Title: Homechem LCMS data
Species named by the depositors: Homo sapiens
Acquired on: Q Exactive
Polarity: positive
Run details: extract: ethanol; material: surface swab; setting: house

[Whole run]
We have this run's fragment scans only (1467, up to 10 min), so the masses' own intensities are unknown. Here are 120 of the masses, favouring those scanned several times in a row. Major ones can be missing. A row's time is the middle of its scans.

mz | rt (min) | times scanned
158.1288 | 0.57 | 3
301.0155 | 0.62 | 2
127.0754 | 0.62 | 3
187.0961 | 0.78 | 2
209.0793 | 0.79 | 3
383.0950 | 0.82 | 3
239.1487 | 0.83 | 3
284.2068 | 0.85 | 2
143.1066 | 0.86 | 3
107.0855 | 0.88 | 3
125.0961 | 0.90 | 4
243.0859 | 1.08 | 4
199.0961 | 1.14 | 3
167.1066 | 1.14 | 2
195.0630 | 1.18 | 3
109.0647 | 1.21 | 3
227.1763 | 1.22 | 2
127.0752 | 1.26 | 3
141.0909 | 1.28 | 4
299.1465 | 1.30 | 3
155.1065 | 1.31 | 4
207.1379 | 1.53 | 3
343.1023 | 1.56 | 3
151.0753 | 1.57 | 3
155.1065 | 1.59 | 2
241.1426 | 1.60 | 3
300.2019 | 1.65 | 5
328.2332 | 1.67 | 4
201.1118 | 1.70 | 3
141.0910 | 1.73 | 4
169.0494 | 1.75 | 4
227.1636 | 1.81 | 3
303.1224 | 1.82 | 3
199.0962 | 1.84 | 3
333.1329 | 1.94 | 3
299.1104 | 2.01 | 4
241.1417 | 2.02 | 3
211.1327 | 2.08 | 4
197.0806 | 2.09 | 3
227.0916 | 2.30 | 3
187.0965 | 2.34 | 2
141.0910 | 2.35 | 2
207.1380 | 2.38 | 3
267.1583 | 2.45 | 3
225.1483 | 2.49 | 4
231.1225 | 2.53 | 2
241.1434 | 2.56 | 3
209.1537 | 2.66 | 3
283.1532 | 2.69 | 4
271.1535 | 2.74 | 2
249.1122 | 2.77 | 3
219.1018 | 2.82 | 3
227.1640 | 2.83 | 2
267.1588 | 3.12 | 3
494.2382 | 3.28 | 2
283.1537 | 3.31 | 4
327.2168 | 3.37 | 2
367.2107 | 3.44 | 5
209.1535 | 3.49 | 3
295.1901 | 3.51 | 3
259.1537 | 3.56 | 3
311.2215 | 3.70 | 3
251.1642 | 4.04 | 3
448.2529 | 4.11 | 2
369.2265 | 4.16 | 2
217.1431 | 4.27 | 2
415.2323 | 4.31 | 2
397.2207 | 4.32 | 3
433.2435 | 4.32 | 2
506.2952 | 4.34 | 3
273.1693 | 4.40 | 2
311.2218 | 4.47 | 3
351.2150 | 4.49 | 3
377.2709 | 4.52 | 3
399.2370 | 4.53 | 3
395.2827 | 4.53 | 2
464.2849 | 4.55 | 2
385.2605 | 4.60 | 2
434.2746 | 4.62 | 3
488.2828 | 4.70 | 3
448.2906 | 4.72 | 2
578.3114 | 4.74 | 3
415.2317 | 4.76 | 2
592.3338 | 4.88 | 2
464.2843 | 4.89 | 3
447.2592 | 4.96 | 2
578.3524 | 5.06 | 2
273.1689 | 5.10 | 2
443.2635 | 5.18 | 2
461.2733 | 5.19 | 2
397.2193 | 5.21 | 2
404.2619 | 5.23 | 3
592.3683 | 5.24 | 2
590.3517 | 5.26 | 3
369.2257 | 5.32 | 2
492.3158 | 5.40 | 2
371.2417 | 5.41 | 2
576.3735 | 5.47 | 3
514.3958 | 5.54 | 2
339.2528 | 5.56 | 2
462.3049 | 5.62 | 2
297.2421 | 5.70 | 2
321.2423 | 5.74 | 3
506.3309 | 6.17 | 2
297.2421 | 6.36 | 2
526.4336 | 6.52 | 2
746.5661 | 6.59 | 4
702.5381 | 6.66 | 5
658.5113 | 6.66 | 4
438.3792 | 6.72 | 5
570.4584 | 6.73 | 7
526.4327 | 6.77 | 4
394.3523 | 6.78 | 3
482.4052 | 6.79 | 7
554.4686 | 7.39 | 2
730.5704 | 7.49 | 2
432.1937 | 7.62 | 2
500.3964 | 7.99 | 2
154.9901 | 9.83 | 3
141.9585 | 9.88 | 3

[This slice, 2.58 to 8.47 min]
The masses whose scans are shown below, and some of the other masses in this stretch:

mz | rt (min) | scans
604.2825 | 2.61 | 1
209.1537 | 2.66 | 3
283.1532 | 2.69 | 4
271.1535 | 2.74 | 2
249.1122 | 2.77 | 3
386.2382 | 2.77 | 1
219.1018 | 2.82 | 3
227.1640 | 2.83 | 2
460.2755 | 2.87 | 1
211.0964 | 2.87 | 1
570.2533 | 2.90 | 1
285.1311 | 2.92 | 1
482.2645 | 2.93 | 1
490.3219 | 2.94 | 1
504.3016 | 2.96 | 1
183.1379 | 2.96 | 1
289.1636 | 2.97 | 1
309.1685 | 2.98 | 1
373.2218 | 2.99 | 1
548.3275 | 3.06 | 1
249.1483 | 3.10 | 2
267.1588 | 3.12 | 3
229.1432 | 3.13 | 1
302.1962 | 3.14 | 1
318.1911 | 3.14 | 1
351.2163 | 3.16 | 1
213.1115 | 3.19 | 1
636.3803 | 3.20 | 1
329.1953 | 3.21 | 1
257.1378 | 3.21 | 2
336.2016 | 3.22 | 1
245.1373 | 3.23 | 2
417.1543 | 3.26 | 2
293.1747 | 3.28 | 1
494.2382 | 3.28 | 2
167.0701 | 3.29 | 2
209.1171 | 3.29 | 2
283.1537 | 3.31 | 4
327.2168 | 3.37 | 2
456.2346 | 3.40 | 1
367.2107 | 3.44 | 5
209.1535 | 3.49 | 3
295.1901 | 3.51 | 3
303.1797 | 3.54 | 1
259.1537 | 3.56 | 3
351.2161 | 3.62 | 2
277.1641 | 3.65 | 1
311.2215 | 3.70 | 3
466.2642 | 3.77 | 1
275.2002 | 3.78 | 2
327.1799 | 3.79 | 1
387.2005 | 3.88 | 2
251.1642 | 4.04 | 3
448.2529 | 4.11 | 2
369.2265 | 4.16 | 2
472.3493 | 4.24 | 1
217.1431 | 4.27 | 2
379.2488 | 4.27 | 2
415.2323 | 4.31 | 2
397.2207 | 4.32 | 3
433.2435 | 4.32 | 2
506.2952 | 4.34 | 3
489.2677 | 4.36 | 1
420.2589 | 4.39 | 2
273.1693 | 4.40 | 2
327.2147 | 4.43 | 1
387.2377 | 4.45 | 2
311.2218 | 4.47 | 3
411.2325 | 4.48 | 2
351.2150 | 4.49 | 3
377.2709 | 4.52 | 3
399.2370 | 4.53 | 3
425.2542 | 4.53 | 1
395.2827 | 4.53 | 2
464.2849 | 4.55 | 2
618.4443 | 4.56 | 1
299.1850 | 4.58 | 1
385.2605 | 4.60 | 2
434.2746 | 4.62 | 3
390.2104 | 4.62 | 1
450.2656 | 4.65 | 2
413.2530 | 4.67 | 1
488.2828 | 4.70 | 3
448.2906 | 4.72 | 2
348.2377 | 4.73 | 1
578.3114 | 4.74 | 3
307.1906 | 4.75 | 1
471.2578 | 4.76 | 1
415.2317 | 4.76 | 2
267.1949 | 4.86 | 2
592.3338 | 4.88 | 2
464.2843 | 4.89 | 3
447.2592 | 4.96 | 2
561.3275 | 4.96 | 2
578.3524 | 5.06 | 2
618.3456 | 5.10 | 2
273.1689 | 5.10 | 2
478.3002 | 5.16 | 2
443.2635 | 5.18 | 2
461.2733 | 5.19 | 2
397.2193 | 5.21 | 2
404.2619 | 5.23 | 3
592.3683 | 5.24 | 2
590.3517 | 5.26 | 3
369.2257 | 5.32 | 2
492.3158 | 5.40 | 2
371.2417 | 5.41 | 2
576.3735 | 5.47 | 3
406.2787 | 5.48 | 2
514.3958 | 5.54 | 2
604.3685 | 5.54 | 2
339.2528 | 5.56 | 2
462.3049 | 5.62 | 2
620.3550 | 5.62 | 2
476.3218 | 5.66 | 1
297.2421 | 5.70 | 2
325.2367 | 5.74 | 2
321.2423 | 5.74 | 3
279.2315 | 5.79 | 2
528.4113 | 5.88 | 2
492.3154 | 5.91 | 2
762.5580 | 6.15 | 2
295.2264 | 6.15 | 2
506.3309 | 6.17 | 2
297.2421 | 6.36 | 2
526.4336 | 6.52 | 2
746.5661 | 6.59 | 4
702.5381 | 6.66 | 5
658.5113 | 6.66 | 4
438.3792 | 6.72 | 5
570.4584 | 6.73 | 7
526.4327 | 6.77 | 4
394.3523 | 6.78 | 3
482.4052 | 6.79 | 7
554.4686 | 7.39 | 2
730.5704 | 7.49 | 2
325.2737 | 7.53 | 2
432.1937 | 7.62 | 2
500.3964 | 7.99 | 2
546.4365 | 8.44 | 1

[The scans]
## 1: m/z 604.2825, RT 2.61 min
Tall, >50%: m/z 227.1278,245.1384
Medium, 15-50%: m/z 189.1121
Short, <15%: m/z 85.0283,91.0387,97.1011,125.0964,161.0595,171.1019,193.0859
Likely formula C24H42O16 ([M+NH4]+, ion C24H46NO16+).
Fragment ions:
- 85.0283 C4H5O2+
- 91.0387 C3H7O3+
- 97.1011 C7H13+
- 161.0595 C10H9O2+
- 171.1019 C9H15O3+
- 189.1121 C9H17O4+
- 193.0859 C11H13O3+
- 227.1278 C12H19O4+
- 245.1384 C12H21O5+

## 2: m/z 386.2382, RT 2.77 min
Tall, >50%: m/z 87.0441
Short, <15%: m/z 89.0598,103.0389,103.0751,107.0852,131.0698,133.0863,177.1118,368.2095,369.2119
Likely formula C16H32O9 ([M+NH4]+, ion C16H36NO9+).
Fragment ions:
- 87.0441 C4H7O2+
- 89.0598 C4H9O2+
- 103.0389 C4H7O3+
- 133.0863 C6H13O3+
- 369.2119 C16H33O9+
Chance of each structure for C16H32O9 [M+NH4]+:
- CC(=O)OCCOCCOCCOCCOCCOCCOCCO (in silico): 7%
- COC(=O)CCOCCOCCOCCOCCOCCOCCO: 3%
- none of these: 90%

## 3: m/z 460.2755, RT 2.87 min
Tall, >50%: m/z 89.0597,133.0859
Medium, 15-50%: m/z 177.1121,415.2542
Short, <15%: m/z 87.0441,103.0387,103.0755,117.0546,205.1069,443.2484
Likely formula C19H38O11 ([M+NH4]+, ion C19H42NO11+).
Fragment ions:
- 87.0441 C4H7O2+
- 89.0597 C4H9O2+
- 103.0387 C4H7O3+
- 103.0755 C5H11O2+
- 117.0546 C5H9O3+
- 133.0859 C6H13O3+
- 177.1121 C8H17O4+
- 205.1069 C9H17O5+
- 415.2542 C18H39O10+
- 443.2484 C19H39O11+
Chance of each structure for C19H38O11 [M+NH4]+:
- O=COCCOCCOCCOCCOCCOCCOCCOCCOCCO (in silico): 18%
- O=C(O)CCOCCOCCOCCOCCOCCOCCOCCOCCO: 12%
- none of these: 70%

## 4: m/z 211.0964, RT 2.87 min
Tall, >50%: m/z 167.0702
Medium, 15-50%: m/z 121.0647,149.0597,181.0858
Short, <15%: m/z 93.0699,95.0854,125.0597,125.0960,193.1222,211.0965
The ion is C11H15O4+. This scan alone may not settle the call.
Fragment ions:
- 93.0699 C7H9+
- 95.0854 C7H11+
- 121.0647 C8H9O+
- 125.0597 C7H9O2+
- 149.0597 C9H9O2+
- 167.0702 C9H11O3+
- 181.0858 C10H13O3+
- 211.0965 C11H15O4+ precursor

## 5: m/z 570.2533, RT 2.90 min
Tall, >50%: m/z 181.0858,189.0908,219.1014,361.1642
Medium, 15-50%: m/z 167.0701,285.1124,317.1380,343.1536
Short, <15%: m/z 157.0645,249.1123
Level 3: related to the [M+NH4]+ ion of a known compound, COc1ccc(C2Oc3c(OC)cc(CCCO)cc3C2COC2OC(CO)C(O)C(O)C2O)cc1OC, with +O (+15.9949 Da). Formula C27H36O12, [M+NH4]+. Treat the relationship as a lead only.
Fragment ions:
- 157.0645 C11H9O+
- 167.0701 C9H11O3+
- 181.0858 C10H13O3+
- 189.0908 C12H13O2+
- 285.1124 C17H17O4+
- 317.1380 C18H21O5+
- 343.1536 C20H23O5+
- 361.1642 C20H25O6+

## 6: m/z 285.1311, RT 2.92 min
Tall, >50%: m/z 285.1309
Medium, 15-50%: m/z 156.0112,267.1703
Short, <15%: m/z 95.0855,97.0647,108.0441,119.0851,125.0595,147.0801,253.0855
Best ion formula, uncertain: C12H22NaO6+. This ion alone may not settle the call.

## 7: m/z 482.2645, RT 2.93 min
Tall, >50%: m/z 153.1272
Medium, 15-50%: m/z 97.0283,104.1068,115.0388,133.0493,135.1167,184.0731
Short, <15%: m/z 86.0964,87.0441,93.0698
Low-mass fragments fit 153.1272 C10H17O+, 135.1167 C10H15+, 115.0388 C5H7O3+, 104.1068 C5H14NO+, 97.0283 C5H5O2+, 93.0698 C7H9+, 87.0441 C4H7O2+, 86.0964 C5H12N+. Tentative formulas, best first: C27H36N3O5+ 0.21; C25H41NO6P+ 0.13. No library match.

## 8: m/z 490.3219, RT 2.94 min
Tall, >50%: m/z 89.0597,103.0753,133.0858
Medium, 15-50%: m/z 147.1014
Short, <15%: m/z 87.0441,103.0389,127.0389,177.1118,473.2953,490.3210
[M+NH4]+ of C21H44O11, probably COCCOCCOCCOCCOCCOCCOCCOCCOCCOCCO. Class: Organooxygen compounds.
Fragment ions:
- 87.0441 C4H7O2+
- 89.0597 C4H9O2+
- 103.0389 C4H7O3+
- 103.0753 C5H11O2+ (*CCOCCOC)
- 127.0389 C6H7O3+
- 133.0858 C6H13O3+
- 147.1014 C7H15O3+ (*CCOCCOCCOC)
- 177.1118 C8H17O4+
- 473.2953 C21H45O11+
- 490.3210 C21H48NO11+ precursor
Chance of each structure for C21H44O11 [M+NH4]+:
- COCCOCCOCCOCCOCCOCCOCCOCCOCCOCCO: 75%
- none of these: 25%

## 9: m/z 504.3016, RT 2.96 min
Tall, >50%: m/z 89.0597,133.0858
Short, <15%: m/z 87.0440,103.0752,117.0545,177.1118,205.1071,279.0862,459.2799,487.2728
Likely formula C21H42O12 ([M+NH4]+, ion C21H46NO12+). Class: Carboxylic acids and derivatives.
Fragment ions:
- 87.0440 C4H7O2+
- 89.0597 C4H9O2+
- 103.0752 C5H11O2+
- 117.0545 C5H9O3+
- 133.0858 C6H13O3+
- 177.1118 C8H17O4+
- 205.1071 C9H17O5+
- 459.2799 C20H43O11+
- 487.2728 C21H43O12+
Chance of each structure for C21H42O12 [M+NH4]+:
- O=C(O)CCOCCOCCOCCOCCOCCOCCOCCOCCOCCO: 15%
- COC(=O)COCCOCCOCCOCCOCCOCCOCCOCCOCCO: 7%
- none of these: 78%

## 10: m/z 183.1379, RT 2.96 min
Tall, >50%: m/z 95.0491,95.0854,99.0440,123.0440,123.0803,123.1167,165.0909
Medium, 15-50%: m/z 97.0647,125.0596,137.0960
Likely formula C11H18O2 ([M+H]+, ion C11H19O2+).
Fragment ions:
- 95.0491 C6H7O+
- 95.0854 C7H11+
- 97.0647 C6H9O+
- 99.0440 C5H7O2+
- 123.0803 C8H11O+
- 123.1167 C9H15+
- 125.0596 C7H9O2+
- 137.0960 C9H13O+
Chance of each structure for C11H18O2 [M+H]+:
- 6-(3-hexenyl)tetrahydro-2H-pyran-2-one, CCC=CCCC1CCCC(=O)O1: 11%
- none of these: 89%

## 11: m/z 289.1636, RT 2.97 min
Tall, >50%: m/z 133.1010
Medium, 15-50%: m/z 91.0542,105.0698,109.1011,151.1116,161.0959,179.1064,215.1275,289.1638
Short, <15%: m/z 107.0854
Tentatively the lipid MG 11:2;O2 (C14H24O6, [M+H]+).
Fragment ions:
- 91.0542 C7H7+
- 105.0698 C8H9+
- 107.0854 C8H11+
- 109.1011 C8H13+
- 133.1010 C10H13+
- 151.1116 C10H15O+
- 161.0959 C11H13O+
- 179.1064 C11H15O2+
- 215.1275 C11H19O4+
- 289.1638 C14H25O6+ precursor

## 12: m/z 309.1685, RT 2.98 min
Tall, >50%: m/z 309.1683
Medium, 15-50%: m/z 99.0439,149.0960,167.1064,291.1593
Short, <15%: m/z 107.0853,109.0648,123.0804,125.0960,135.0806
Best ion formula, uncertain: C17H25O5+. This scan alone may not settle the call.
Fragment ions:
- 99.0439 C5H7O2+
- 107.0853 C8H11+
- 109.0648 C7H9O+
- 123.0804 C8H11O+
- 149.0960 C10H13O+
- 167.1064 C10H15O2+
- 291.1593 C17H23O4+
- 309.1683 C17H25O5+ precursor

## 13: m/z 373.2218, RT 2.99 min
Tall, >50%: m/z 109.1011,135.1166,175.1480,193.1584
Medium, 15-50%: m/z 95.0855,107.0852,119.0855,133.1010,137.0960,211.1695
Likely formula C19H32O7 ([M+H]+, ion C19H33O7+). Class: Fatty Acyls.
Fragment ions:
- 95.0855 C7H11+
- 107.0852 C8H11+
- 109.1011 C8H13+
- 119.0855 C9H11+
- 133.1010 C10H13+
- 135.1166 C10H15+
- 137.0960 C9H13O+
- 175.1480 C13H19+
- 193.1584 C13H21O+
- 211.1695 C13H23O2+
Chance of each structure for C19H32O7 [M+H]+:
- CC1=CC(=O)CC(C)(C)C1CCC(C)OC1OC(CO)C(O)C(O)C1O: 12%
- none of these: 88%

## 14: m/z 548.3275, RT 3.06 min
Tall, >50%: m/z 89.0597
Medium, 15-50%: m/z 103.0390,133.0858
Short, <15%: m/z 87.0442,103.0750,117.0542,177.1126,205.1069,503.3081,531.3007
Likely formula C23H46O13 ([M+NH4]+, ion C23H50NO13+).
Fragment ions:
- 87.0442 C4H7O2+
- 89.0597 C4H9O2+
- 103.0390 C4H7O3+
- 103.0750 C5H11O2+
- 117.0542 C5H9O3+
- 133.0858 C6H13O3+
- 177.1126 C8H17O4+
- 205.1069 C9H17O5+
- 503.3081 C22H47O12+
- 531.3007 C23H47O13+
Chance of each structure for C23H46O13 [M+NH4]+:
- O=C(O)CCOCCOCCOCCOCCOCCOCCOCCOCCOCCOCCO: 20%
- COC(=O)COCCOCCOCCOCCOCCOCCOCCOCCOCCOCCO: 12%
- O=COCCOCCOCCOCCOCCOCCOCCOCCOCCOCCOCCO (in silico): 11%
- none of these: 57%

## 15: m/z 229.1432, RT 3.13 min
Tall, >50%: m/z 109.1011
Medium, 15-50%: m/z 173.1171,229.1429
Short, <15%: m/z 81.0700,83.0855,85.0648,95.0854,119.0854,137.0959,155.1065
Likely formula C12H20O4 ([M+H]+, ion C12H21O4+).
Fragment ions:
- 81.0700 C6H9+
- 83.0855 C6H11+
- 85.0648 C5H9O+
- 95.0854 C7H11+
- 109.1011 C8H13+
- 119.0854 C9H11+
- 137.0959 C9H13O+
- 155.1065 C9H15O2+
- 173.1171 C9H17O3+
- 229.1429 C12H21O4+ precursor

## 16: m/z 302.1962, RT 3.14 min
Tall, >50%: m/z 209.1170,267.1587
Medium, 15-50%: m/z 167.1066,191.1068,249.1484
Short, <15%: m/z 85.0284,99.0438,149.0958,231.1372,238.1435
Likely formula C15H24O5 ([M+NH4]+, ion C15H28NO5+).
Fragment ions:
- 85.0284 C4H5O2+
- 99.0438 C5H7O2+
- 149.0958 C10H13O+
- 167.1066 C10H15O2+
- 191.1068 C12H15O2+
- 209.1170 C12H17O3+
- 231.1372 C15H19O2+
- 238.1435 C13H20NO3+
- 249.1484 C15H21O3+
- 267.1587 C15H23O4+

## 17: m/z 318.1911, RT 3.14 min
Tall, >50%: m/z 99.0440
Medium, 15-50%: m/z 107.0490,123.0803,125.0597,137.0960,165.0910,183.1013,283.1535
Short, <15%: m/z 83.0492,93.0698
Likely formula C15H24O6 ([M+NH4]+, ion C15H28NO6+).
Fragment ions:
- 83.0492 C5H7O+
- 93.0698 C7H9+
- 99.0440 C5H7O2+
- 107.0490 C7H7O+
- 123.0803 C8H11O+
- 125.0597 C7H9O2+
- 137.0960 C9H13O+
- 165.0910 C10H13O2+
- 183.1013 C10H15O3+
- 283.1535 C15H23O5+

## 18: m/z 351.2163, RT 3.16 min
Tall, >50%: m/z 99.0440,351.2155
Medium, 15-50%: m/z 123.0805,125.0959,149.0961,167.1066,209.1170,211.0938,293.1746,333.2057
The ion is C20H31O5+.
Fragment ions:
- 99.0440 C5H7O2+
- 123.0805 C8H11O+
- 149.0961 C10H13O+
- 167.1066 C10H15O2+
- 209.1170 C12H17O3+
- 293.1746 C17H25O4+
- 333.2057 C20H29O4+
- 351.2155 C20H31O5+ precursor

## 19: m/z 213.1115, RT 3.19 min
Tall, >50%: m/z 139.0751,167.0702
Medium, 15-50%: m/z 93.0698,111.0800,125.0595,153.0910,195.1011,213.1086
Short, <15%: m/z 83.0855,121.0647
The ion is C11H17O4+.
Fragment ions:
- 83.0855 C6H11+
- 93.0698 C7H9+
- 111.0800 C7H11O+
- 121.0647 C8H9O+
- 125.0595 C7H9O2+
- 139.0751 C8H11O2+
- 153.0910 C9H13O2+
- 167.0702 C9H11O3+
- 195.1011 C11H15O3+

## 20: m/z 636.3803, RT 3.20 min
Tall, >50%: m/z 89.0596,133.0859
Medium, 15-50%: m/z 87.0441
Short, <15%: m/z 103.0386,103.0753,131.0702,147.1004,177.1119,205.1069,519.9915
Likely formula C27H54O15 ([M+NH4]+, ion C27H58NO15+).
Fragment ions:
- 87.0441 C4H7O2+
- 89.0596 C4H9O2+
- 103.0386 C4H7O3+
- 103.0753 C5H11O2+
- 131.0702 C6H11O3+
- 133.0859 C6H13O3+
- 177.1119 C8H17O4+
- 205.1069 C9H17O5+
Chance of each structure for C27H54O15 [M+NH4]+:
- O=C(O)CCOCCOCCOCCOCCOCCOCCOCCOCCOCCOCCOCCOCCO: 18%
- COC(=O)COCCOCCOCCOCCOCCOCCOCCOCCOCCOCCOCCOCCO: 13%
- O=COCCOCCOCCOCCOCCOCCOCCOCCOCCOCCOCCOCCOCCO (in silico): 5%
- none of these: 64%

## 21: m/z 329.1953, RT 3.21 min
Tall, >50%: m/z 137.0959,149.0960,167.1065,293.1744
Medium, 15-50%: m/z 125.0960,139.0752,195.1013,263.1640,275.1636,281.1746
The ion is C17H29O6+.
Fragment ions:
- 137.0959 C9H13O+
- 139.0752 C8H11O2+
- 149.0960 C10H13O+
- 167.1065 C10H15O2+
- 195.1013 C11H15O3+
- 263.1640 C16H23O3+
- 275.1636 C17H23O3+
- 281.1746 C16H25O4+
- 293.1744 C17H25O4+

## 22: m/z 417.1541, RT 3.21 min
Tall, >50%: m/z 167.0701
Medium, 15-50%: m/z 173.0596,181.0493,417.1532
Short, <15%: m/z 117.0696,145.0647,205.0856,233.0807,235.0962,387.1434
The ion is C22H25O8+. Class: Furanoid lignans.
Fragment ions:
- 145.0647 C10H9O+
- 167.0701 C9H11O3+
- 173.0596 C11H9O2+
- 181.0493 C9H9O4+
- 205.0856 C12H13O3+
- 233.0807 C13H13O4+
- 235.0962 C13H15O4+
- 387.1434 C21H23O7+
- 417.1532 C22H25O8+ precursor

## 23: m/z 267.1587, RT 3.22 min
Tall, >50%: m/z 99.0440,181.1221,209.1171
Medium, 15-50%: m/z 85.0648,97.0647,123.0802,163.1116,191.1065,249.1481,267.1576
Elutes with scan 16, and the two masses fit one molecule, C15H24O5, as [M+NH4]+ there and [M+H-H2O]+ here. The ion is then C15H23O4+.
Fragment ions:
- 85.0648 C5H9O+
- 97.0647 C6H9O+
- 99.0440 C5H7O2+
- 123.0802 C8H11O+
- 163.1116 C11H15O+
- 181.1221 C11H17O2+
- 191.1065 C12H15O2+
- 209.1171 C12H17O3+
- 249.1481 C15H21O3+
- 267.1576 C15H23O4+ precursor

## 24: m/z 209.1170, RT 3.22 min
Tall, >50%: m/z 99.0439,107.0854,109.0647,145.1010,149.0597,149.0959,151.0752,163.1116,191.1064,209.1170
The ion is C12H17O3+.
Fragment ions:
- 99.0439 C5H7O2+
- 107.0854 C8H11+
- 109.0647 C7H9O+
- 145.1010 C11H13+
- 149.0597 C9H9O2+
- 149.0959 C10H13O+
- 151.0752 C9H11O2+
- 163.1116 C11H15O+
- 191.1064 C12H15O2+
- 209.1170 C12H17O3+ precursor

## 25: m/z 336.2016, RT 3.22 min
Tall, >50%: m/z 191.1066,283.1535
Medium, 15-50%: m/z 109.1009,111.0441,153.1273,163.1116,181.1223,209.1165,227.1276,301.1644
Likely formula C15H26O7 ([M+NH4]+, ion C15H30NO7+).
Fragment ions:
- 109.1009 C8H13+
- 111.0441 C6H7O2+
- 153.1273 C10H17O+
- 163.1116 C11H15O+
- 181.1223 C11H17O2+
- 191.1066 C12H15O2+
- 209.1165 C12H17O3+
- 227.1276 C12H19O4+
- 283.1535 C15H23O5+
- 301.1644 C15H25O6+

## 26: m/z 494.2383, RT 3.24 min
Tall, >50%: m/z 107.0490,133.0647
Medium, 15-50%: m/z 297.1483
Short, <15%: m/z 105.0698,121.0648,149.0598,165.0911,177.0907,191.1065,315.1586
Neutral formula C25H32O9 ([M+NH4]+); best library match 1,7-bis(4-hydroxyphenyl)-5-[(2R,3R,4S,5S,6R)-3,4,5-trihydroxy-6-(hydroxymethyl)oxan-2-yl]oxyheptan-3-one, SMILES O=C(CCc1ccc(O)cc1)CC(CCc1ccc(O)cc1)OC1OC(CO)C(O)C(O)C1O. Regioisomers cannot be ruled out by MS2.
Fragment ions:
- 105.0698 C8H9+
- 107.0490 C7H7O+
- 121.0648 C8H9O+
- 133.0647 C9H9O+
- 149.0598 C9H9O2+
- 165.0911 C10H13O2+
- 177.0907 C11H13O2+
- 191.1065 C12H15O2+
- 297.1483 C19H21O3+
- 315.1586 C19H23O4+

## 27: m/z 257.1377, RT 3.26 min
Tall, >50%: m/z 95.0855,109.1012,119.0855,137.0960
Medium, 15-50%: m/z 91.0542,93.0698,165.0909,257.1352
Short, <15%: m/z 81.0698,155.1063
The ion is C13H21O5+.
Fragment ions:
- 81.0698 C6H9+
- 91.0542 C7H7+
- 93.0698 C7H9+
- 95.0855 C7H11+
- 109.1012 C8H13+
- 119.0855 C9H11+
- 137.0960 C9H13O+
- 155.1063 C9H15O2+
- 165.0909 C10H13O2+
- 257.1352 C13H21O5+ precursor

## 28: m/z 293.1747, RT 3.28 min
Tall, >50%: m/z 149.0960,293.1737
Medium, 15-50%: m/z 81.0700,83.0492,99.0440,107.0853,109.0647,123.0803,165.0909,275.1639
The ion is C17H25O4+.
Fragment ions:
- 81.0700 C6H9+
- 83.0492 C5H7O+
- 99.0440 C5H7O2+
- 107.0853 C8H11+
- 109.0647 C7H9O+
- 123.0803 C8H11O+
- 149.0960 C10H13O+
- 165.0909 C10H13O2+
- 275.1639 C17H23O3+
- 293.1737 C17H25O4+ precursor

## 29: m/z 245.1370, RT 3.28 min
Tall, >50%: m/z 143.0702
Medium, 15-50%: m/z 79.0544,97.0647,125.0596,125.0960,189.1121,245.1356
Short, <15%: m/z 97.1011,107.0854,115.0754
The ion is C12H21O5+. This ion alone may not settle the call.
Fragment ions:
- 79.0544 C6H7+
- 97.0647 C6H9O+
- 97.1011 C7H13+
- 107.0854 C8H11+
- 115.0754 C6H11O2+
- 125.0596 C7H9O2+
- 143.0702 C7H11O3+
- 189.1121 C9H17O4+
- 245.1356 C12H21O5+ precursor

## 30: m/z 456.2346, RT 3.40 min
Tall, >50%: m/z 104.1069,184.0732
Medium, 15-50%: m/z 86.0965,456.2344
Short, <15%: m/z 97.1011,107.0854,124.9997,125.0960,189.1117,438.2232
Likely formula C19H38NO9P ([M+H]+, ion C19H39NO9P+).
Fragment ions:
- 86.0965 C5H12N+
- 104.1069 C5H14NO+
- 124.9997 C2H6O4P+
- 184.0732 C5H15NO4P+
- 438.2232 C19H37NO8P+
- 456.2344 C19H39NO9P+ precursor
Chance of each structure for C19H38NO9P [M+H]+:
- CCOC(=O)CCCCCCCC(=O)OCC(O)COP(=O)([O-])OCC[N+](C)(C)C (in silico): 13%
- none of these: 87%

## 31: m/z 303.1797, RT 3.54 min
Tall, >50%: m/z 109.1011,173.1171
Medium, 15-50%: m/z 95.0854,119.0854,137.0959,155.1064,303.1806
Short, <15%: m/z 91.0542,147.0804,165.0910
Likely formula C15H26O6 ([M+H]+, ion C15H27O6+).
Fragment ions:
- 91.0542 C7H7+
- 95.0854 C7H11+
- 109.1011 C8H13+
- 119.0854 C9H11+
- 137.0959 C9H13O+
- 147.0804 C10H11O+
- 155.1064 C9H15O2+
- 165.0910 C10H13O2+
- 173.1171 C9H17O3+
- 303.1806 C15H27O6+ precursor

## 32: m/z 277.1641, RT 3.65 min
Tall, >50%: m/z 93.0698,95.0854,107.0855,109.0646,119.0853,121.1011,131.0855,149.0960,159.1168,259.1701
The ion is C13H25O6+. This ion alone may not settle the call.
Fragment ions:
- 93.0698 C7H9+
- 95.0854 C7H11+
- 107.0855 C8H11+
- 109.0646 C7H9O+
- 119.0853 C9H11+
- 121.1011 C9H13+
- 131.0855 C10H11+
- 149.0960 C10H13O+
- 159.1168 C12H15+

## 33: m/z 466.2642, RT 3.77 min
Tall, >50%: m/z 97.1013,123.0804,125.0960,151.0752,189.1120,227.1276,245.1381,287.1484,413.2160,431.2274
The ion is C21H40NO10+.
Fragment ions:
- 97.1013 C7H13+
- 123.0804 C8H11O+
- 151.0752 C9H11O2+
- 189.1120 C9H17O4+
- 227.1276 C12H19O4+
- 245.1381 C12H21O5+
- 287.1484 C14H23O6+
- 413.2160 C21H33O8+
- 431.2274 C21H35O9+

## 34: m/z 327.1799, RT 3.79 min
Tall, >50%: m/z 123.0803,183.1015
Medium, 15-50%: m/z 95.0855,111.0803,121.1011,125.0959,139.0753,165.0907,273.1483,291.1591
The ion is C17H27O6+.
Fragment ions:
- 95.0855 C7H11+
- 111.0803 C7H11O+
- 121.1011 C9H13+
- 123.0803 C8H11O+
- 139.0753 C8H11O2+
- 165.0907 C10H13O2+
- 183.1015 C10H15O3+
- 273.1483 C17H21O3+
- 291.1591 C17H23O4+

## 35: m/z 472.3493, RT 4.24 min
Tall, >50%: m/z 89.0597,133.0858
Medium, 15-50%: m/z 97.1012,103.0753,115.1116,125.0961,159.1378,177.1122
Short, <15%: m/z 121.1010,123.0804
Likely formula C22H46O9 ([M+NH4]+, ion C22H50NO9+).
Fragment ions:
- 89.0597 C4H9O2+
- 97.1012 C7H13+
- 103.0753 C5H11O2+
- 115.1116 C7H15O+
- 121.1010 C9H13+
- 123.0804 C8H11O+
- 133.0858 C6H13O3+
- 159.1378 C9H19O2+
- 177.1122 C8H17O4+

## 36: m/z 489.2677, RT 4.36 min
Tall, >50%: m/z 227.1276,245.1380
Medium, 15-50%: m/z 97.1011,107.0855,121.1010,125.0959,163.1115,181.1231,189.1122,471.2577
The ion is C24H41O10+.
Fragment ions:
- 97.1011 C7H13+
- 107.0855 C8H11+
- 121.1010 C9H13+
- 163.1115 C11H15O+
- 181.1231 C11H17O2+
- 189.1122 C9H17O4+
- 227.1276 C12H19O4+
- 245.1380 C12H21O5+
- 471.2577 C24H39O9+

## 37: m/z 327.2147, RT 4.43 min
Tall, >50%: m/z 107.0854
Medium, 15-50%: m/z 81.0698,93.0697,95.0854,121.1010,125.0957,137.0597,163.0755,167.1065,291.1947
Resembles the [M+H-H2O]+ spectrum of FA 18:3;O2 (m/z 293.2111); the precursor differs by +H2O2. That gives C18H31O5+. The link is tentative.
Fragment ions:
- 81.0698 C6H9+
- 93.0697 C7H9+
- 95.0854 C7H11+
- 107.0854 C8H11+
- 121.1010 C9H13+
- 167.1065 C10H15O2+

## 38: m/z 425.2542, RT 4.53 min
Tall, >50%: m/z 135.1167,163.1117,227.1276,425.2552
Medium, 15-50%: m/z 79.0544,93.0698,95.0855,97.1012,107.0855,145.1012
Likely formula C23H36O7 ([M+H]+, ion C23H37O7+).
Fragment ions:
- 79.0544 C6H7+
- 93.0698 C7H9+
- 95.0855 C7H11+
- 97.1012 C7H13+
- 107.0855 C8H11+
- 135.1167 C10H15+
- 145.1012 C11H13+
- 163.1117 C11H15O+
- 227.1276 C12H19O4+
- 425.2552 C23H37O7+ precursor

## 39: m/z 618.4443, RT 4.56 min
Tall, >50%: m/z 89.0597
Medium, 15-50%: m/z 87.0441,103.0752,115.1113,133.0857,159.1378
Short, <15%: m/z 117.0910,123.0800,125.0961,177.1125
Likely formula C29H60O12 ([M+NH4]+, ion C29H64NO12+).
Fragment ions:
- 87.0441 C4H7O2+
- 89.0597 C4H9O2+
- 103.0752 C5H11O2+
- 115.1113 C7H15O+
- 117.0910 C6H13O2+
- 123.0800 C8H11O+
- 133.0857 C6H13O3+
- 159.1378 C9H19O2+
- 177.1125 C8H17O4+

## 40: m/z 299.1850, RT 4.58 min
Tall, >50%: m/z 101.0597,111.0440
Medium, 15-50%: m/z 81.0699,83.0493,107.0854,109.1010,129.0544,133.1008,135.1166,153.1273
The ion is C16H27O5+.
Fragment ions:
- 81.0699 C6H9+
- 83.0493 C5H7O+
- 101.0597 C5H9O2+
- 107.0854 C8H11+
- 109.1010 C8H13+
- 111.0440 C6H7O2+
- 129.0544 C6H9O3+
- 133.1008 C10H13+
- 135.1166 C10H15+
- 153.1273 C10H17O+

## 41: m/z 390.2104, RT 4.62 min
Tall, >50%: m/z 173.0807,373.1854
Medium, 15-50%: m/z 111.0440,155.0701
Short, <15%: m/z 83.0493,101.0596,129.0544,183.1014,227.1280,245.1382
Likely formula C18H28O8 ([M+NH4]+, ion C18H32NO8+).
Fragment ions:
- 83.0493 C5H7O+
- 101.0596 C5H9O2+
- 111.0440 C6H7O2+
- 129.0544 C6H9O3+
- 155.0701 C8H11O3+
- 173.0807 C8H13O4+
- 183.1014 C10H15O3+
- 227.1280 C12H19O4+
- 245.1382 C12H21O5+
- 373.1854 C18H29O8+
Chance of each structure for C18H28O8 [M+NH4]+:
- O=C1CCCCC(=O)OCCOC(=O)CCCCC(=O)OCCCCO1 (in silico): 11%
- none of these: 89%

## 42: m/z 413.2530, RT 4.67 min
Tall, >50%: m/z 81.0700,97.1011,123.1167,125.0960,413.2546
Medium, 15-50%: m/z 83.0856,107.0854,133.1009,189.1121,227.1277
Best ion formula, uncertain: C22H37O7+.
Fragment ions:
- 81.0700 C6H9+
- 83.0856 C6H11+
- 97.1011 C7H13+
- 107.0854 C8H11+
- 123.1167 C9H15+
- 133.1009 C10H13+
- 189.1121 C9H17O4+
- 227.1277 C12H19O4+
- 413.2546 C22H37O7+ precursor

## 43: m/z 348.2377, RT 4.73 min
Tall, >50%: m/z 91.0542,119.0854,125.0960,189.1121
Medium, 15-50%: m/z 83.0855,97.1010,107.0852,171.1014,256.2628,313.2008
The ion is C17H34NO6+.
Fragment ions:
- 83.0855 C6H11+
- 91.0542 C7H7+
- 97.1010 C7H13+
- 107.0852 C8H11+
- 119.0854 C9H11+
- 171.1014 C9H15O3+
- 189.1121 C9H17O4+
- 313.2008 C17H29O5+

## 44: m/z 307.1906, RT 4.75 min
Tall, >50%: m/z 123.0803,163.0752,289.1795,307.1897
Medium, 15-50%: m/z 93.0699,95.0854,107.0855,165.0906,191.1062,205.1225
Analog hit: FA 18:2;O3 | [M+H-2H2O]+ | delta +13.9793 | +O -H2. Ion formula C18H27O4+. The link is tentative.
Fragment ions:
- 93.0699 C7H9+
- 95.0854 C7H11+
- 107.0855 C8H11+
- 123.0803 C8H11O+
- 163.0752 C10H11O2+
- 165.0906 C10H13O2+
- 289.1795 C18H25O3+
- 307.1897 C18H27O4+ precursor

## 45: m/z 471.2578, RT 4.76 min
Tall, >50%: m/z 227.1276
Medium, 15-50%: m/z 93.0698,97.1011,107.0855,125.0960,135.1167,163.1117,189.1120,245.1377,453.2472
Best ion formula, uncertain: C24H39O9+.
Fragment ions:
- 93.0698 C7H9+
- 97.1011 C7H13+
- 107.0855 C8H11+
- 135.1167 C10H15+
- 163.1117 C11H15O+
- 189.1120 C9H17O4+
- 227.1276 C12H19O4+
- 245.1377 C12H21O5+
- 453.2472 C24H37O8+

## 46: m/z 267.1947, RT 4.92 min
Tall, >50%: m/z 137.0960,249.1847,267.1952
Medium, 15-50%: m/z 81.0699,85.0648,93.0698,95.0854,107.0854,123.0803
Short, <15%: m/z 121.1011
Likely formula C16H26O3 ([M+H]+, ion C16H27O3+).
Fragment ions:
- 81.0699 C6H9+
- 85.0648 C5H9O+
- 93.0698 C7H9+
- 95.0854 C7H11+
- 107.0854 C8H11+
- 121.1011 C9H13+
- 123.0803 C8H11O+
- 137.0960 C9H13O+
- 249.1847 C16H25O2+
- 267.1952 C16H27O3+ precursor
Chance of each structure for C16H26O3 [M+H]+:
- 9-(5-propylfuran-2-yl)nonanoic acid, CCCc1ccc(CCCCCCCCC(=O)O)o1: 22%
- 5-Butyl-2-furanoctanoic acid, CCCCc1ccc(CCCCCCCC(=O)O)o1: 13%
- none of these: 65%

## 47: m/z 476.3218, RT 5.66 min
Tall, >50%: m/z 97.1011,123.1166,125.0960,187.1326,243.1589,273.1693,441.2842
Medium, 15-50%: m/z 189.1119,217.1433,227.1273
Likely formula C24H42O8 ([M+NH4]+, ion C24H46NO8+). Class: Glycerolipids.
Fragment ions:
- 97.1011 C7H13+
- 123.1166 C9H15+
- 187.1326 C10H19O3+
- 189.1119 C9H17O4+
- 217.1433 C11H21O4+
- 227.1273 C12H19O4+
- 243.1589 C13H23O4+
- 273.1693 C14H25O5+
- 441.2842 C24H41O7+

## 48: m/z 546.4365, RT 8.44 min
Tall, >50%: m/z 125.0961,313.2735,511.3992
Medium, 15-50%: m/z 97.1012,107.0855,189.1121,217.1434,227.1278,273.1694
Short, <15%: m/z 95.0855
Likely formula C30H56O7 ([M+NH4]+, ion C30H60NO7+).
Fragment ions:
- 95.0855 C7H11+
- 97.1012 C7H13+
- 107.0855 C8H11+
- 189.1121 C9H17O4+
- 217.1434 C11H21O4+
- 227.1278 C12H19O4+
- 273.1694 C14H25O5+
- 313.2735 C19H37O3+
- 511.3992 C30H55O6+
Chance of each structure for C30H56O7 [M+NH4]+:
- CCCCCCCCCCCCCCCC(=O)OCC(CO)OC(=O)CCCCCCCC(=O)OCC (in silico): 6%
- CCCCCCCCCCCCCCCC(=O)OC(CO)COC(=O)CCCCCCCC(=O)OCC (in silico): 6%
- CCCCCCCCCCCCCCCC(=O)OCC(O)COC(=O)CCCCCCCC(=O)OCC (in silico): 4%
- none of these: 84%

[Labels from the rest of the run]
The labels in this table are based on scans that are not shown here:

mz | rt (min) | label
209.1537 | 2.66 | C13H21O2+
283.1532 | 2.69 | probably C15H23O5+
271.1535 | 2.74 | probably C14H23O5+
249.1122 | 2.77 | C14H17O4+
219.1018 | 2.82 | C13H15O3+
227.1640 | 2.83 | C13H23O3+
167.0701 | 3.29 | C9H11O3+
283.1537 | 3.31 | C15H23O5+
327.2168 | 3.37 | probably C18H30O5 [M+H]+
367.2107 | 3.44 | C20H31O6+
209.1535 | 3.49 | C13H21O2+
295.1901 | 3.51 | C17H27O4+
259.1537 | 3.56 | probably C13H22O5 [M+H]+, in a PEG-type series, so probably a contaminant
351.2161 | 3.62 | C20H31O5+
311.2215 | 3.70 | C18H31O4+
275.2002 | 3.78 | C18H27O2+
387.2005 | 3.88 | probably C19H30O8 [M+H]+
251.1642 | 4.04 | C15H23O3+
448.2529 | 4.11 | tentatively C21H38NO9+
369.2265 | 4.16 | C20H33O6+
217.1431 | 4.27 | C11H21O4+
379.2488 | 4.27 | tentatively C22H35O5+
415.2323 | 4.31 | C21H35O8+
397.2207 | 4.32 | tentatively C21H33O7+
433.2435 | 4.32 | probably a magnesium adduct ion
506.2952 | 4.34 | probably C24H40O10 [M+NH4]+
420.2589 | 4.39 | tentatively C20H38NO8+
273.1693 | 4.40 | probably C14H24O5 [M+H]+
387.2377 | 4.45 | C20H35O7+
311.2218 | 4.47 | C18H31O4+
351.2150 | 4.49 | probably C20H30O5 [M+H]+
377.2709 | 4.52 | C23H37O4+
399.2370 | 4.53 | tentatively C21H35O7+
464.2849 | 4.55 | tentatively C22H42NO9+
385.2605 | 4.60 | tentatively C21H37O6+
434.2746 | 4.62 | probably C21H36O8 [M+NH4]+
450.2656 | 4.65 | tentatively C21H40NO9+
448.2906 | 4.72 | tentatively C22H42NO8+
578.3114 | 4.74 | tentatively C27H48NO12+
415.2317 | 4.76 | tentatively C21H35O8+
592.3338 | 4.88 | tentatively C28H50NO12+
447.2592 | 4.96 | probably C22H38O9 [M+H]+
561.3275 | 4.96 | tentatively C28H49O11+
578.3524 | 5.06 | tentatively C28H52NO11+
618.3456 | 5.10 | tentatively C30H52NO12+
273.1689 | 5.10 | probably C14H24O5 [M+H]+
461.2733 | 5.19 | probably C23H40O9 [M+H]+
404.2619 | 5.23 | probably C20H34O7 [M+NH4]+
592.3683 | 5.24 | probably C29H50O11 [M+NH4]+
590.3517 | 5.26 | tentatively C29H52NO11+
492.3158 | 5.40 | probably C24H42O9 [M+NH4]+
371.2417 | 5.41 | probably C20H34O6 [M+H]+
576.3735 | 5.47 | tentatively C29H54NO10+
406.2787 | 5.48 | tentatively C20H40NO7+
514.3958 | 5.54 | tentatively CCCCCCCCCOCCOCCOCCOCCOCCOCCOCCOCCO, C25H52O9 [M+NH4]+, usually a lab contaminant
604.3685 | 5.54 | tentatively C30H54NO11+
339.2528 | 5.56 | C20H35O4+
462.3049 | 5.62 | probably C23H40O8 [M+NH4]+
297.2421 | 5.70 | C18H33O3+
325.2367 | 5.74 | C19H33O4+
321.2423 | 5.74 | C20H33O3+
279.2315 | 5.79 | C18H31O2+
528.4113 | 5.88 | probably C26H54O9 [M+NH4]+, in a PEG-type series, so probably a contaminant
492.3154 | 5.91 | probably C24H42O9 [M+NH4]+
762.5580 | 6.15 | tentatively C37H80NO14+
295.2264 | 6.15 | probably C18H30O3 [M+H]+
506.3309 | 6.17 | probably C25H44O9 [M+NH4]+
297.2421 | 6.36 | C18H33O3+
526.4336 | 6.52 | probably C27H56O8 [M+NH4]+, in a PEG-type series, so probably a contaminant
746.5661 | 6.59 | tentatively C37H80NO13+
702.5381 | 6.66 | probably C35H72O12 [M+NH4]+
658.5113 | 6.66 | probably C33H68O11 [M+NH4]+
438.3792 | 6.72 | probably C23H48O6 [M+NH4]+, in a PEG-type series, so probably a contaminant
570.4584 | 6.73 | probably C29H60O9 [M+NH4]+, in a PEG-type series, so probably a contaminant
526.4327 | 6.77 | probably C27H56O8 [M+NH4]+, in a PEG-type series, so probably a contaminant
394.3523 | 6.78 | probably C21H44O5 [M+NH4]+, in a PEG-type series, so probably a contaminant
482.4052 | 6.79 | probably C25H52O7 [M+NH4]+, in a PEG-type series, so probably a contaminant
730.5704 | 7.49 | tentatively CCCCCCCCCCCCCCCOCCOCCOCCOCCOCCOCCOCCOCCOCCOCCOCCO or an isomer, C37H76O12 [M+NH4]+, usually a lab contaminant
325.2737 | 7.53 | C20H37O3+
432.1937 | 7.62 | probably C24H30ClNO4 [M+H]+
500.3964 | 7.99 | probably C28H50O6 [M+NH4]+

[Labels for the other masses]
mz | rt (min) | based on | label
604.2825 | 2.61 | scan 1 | probably C24H42O16 [M+NH4]+
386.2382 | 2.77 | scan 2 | probably C16H32O9 [M+NH4]+
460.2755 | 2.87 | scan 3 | probably C19H38O11 [M+NH4]+, in a PEG-type series, so probably a contaminant
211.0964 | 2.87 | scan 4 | probably C11H15O4+
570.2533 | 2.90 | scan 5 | probably C27H36O12 [M+NH4]+
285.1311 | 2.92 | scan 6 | tentatively C12H22NaO6+
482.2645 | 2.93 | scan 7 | no label
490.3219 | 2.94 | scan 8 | likely COCCOCCOCCOCCOCCOCCOCCOCCOCCOCCO, C21H44O11 [M+NH4]+, usually a lab contaminant
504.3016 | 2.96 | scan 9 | probably C21H42O12 [M+NH4]+, in a PEG-type series, so probably a contaminant
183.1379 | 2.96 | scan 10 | probably C11H18O2 [M+H]+
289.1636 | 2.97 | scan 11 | tentatively MG 11:2;O2, C14H24O6 [M+H]+
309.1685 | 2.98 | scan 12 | tentatively C17H25O5+
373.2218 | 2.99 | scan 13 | probably C19H32O7 [M+H]+
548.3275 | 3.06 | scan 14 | probably C23H46O13 [M+NH4]+, in a PEG-type series, so probably a contaminant
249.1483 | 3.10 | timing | probably [M+H-2H2O]+ of the molecule that gives 302.1962 (C15H24O5)
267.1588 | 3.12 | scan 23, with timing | probably [M+H-H2O]+ of the molecule that gives 302.1962 (C15H24O5)
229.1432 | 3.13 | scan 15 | probably C12H20O4 [M+H]+
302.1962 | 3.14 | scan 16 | probably C15H24O5 [M+NH4]+
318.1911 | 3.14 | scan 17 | probably C15H24O6 [M+NH4]+
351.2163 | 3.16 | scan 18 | C20H31O5+
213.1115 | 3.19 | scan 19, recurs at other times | C11H17O4+ (perhaps background, or a peak's tail)
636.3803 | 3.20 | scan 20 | probably C27H54O15 [M+NH4]+
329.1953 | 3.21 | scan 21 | C17H29O6+
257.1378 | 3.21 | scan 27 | C13H21O5+
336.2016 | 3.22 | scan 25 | probably C15H26O7 [M+NH4]+
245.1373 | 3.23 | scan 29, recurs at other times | probably C12H21O5+ (perhaps background, or a peak's tail)
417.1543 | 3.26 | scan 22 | C22H25O8+
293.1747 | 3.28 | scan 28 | C17H25O4+
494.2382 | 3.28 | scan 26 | putatively 1,7-bis(4-hydroxyphenyl)-5-[(2R,3R,4S,5S,6R)-3,4,5-trihydroxy-6-(hydroxymethyl)oxan-2-yl]oxyheptan-3-one or an isomer, C25H32O9 [M+NH4]+
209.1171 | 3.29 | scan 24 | C12H17O3+
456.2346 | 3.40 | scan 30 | probably C19H38NO9P [M+H]+
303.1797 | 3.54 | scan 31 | probably C15H26O6 [M+H]+, in a PEG-type series, so probably a contaminant
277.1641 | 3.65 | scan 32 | probably C13H25O6+
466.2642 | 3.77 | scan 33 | C21H40NO10+
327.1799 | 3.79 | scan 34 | C17H27O6+
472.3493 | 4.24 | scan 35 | probably C22H46O9 [M+NH4]+
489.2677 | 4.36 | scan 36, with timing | probably [M+H]+ of the molecule that gives 506.2952 (C24H40O10)
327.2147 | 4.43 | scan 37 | C18H31O5+
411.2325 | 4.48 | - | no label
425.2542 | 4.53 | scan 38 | probably C23H36O7 [M+H]+
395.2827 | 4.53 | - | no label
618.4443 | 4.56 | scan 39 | probably C29H60O12 [M+NH4]+
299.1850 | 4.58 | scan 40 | C16H27O5+
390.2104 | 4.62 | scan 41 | probably C18H28O8 [M+NH4]+
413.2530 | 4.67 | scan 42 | tentatively C22H37O7+
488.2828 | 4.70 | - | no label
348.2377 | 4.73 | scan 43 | C17H34NO6+
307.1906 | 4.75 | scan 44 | C18H27O4+
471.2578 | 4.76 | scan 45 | tentatively C24H39O9+
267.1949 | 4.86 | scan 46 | probably C16H26O3 [M+H]+
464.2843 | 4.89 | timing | probably [M+NH4]+ of the molecule that gives 447.2592 (C22H38O9)
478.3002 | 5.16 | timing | probably [M+NH4]+ of the molecule that gives 461.2733 (C23H40O9)
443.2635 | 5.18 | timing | probably [M+H-H2O]+ of the molecule that gives 461.2733 (C23H40O9)
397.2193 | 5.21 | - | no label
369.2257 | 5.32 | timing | probably [M+H-H2O]+ of the molecule that gives 404.2619 (C20H34O7)
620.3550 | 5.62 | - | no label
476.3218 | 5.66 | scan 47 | probably C24H42O8 [M+NH4]+
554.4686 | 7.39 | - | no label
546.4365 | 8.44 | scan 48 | probably C30H56O7 [M+NH4]+

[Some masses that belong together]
- At 3.14 min, 3 masses probably come from one molecule, C15H24O5: 302.1962 [M+NH4]+, 267.1588 [M+H-H2O]+ and 249.1483 [M+H-2H2O]+.
- At 4.34 min, 2 masses probably come from one molecule, C24H40O10: 506.2952 [M+NH4]+ and 489.2677 [M+H]+.
- At 4.96 min, 2 masses probably come from one molecule, C22H38O9: 447.2592 [M+H]+ and 464.2843 [M+NH4]+.
- At 5.19 min, 3 masses probably come from one molecule, C23H40O9: 461.2733 [M+H]+, 478.3002 [M+NH4]+ and 443.2635 [M+H-H2O]+.
- At 5.23 min, 2 masses probably come from one molecule, C20H34O7: 404.2619 [M+NH4]+ and 369.2257 [M+H-H2O]+.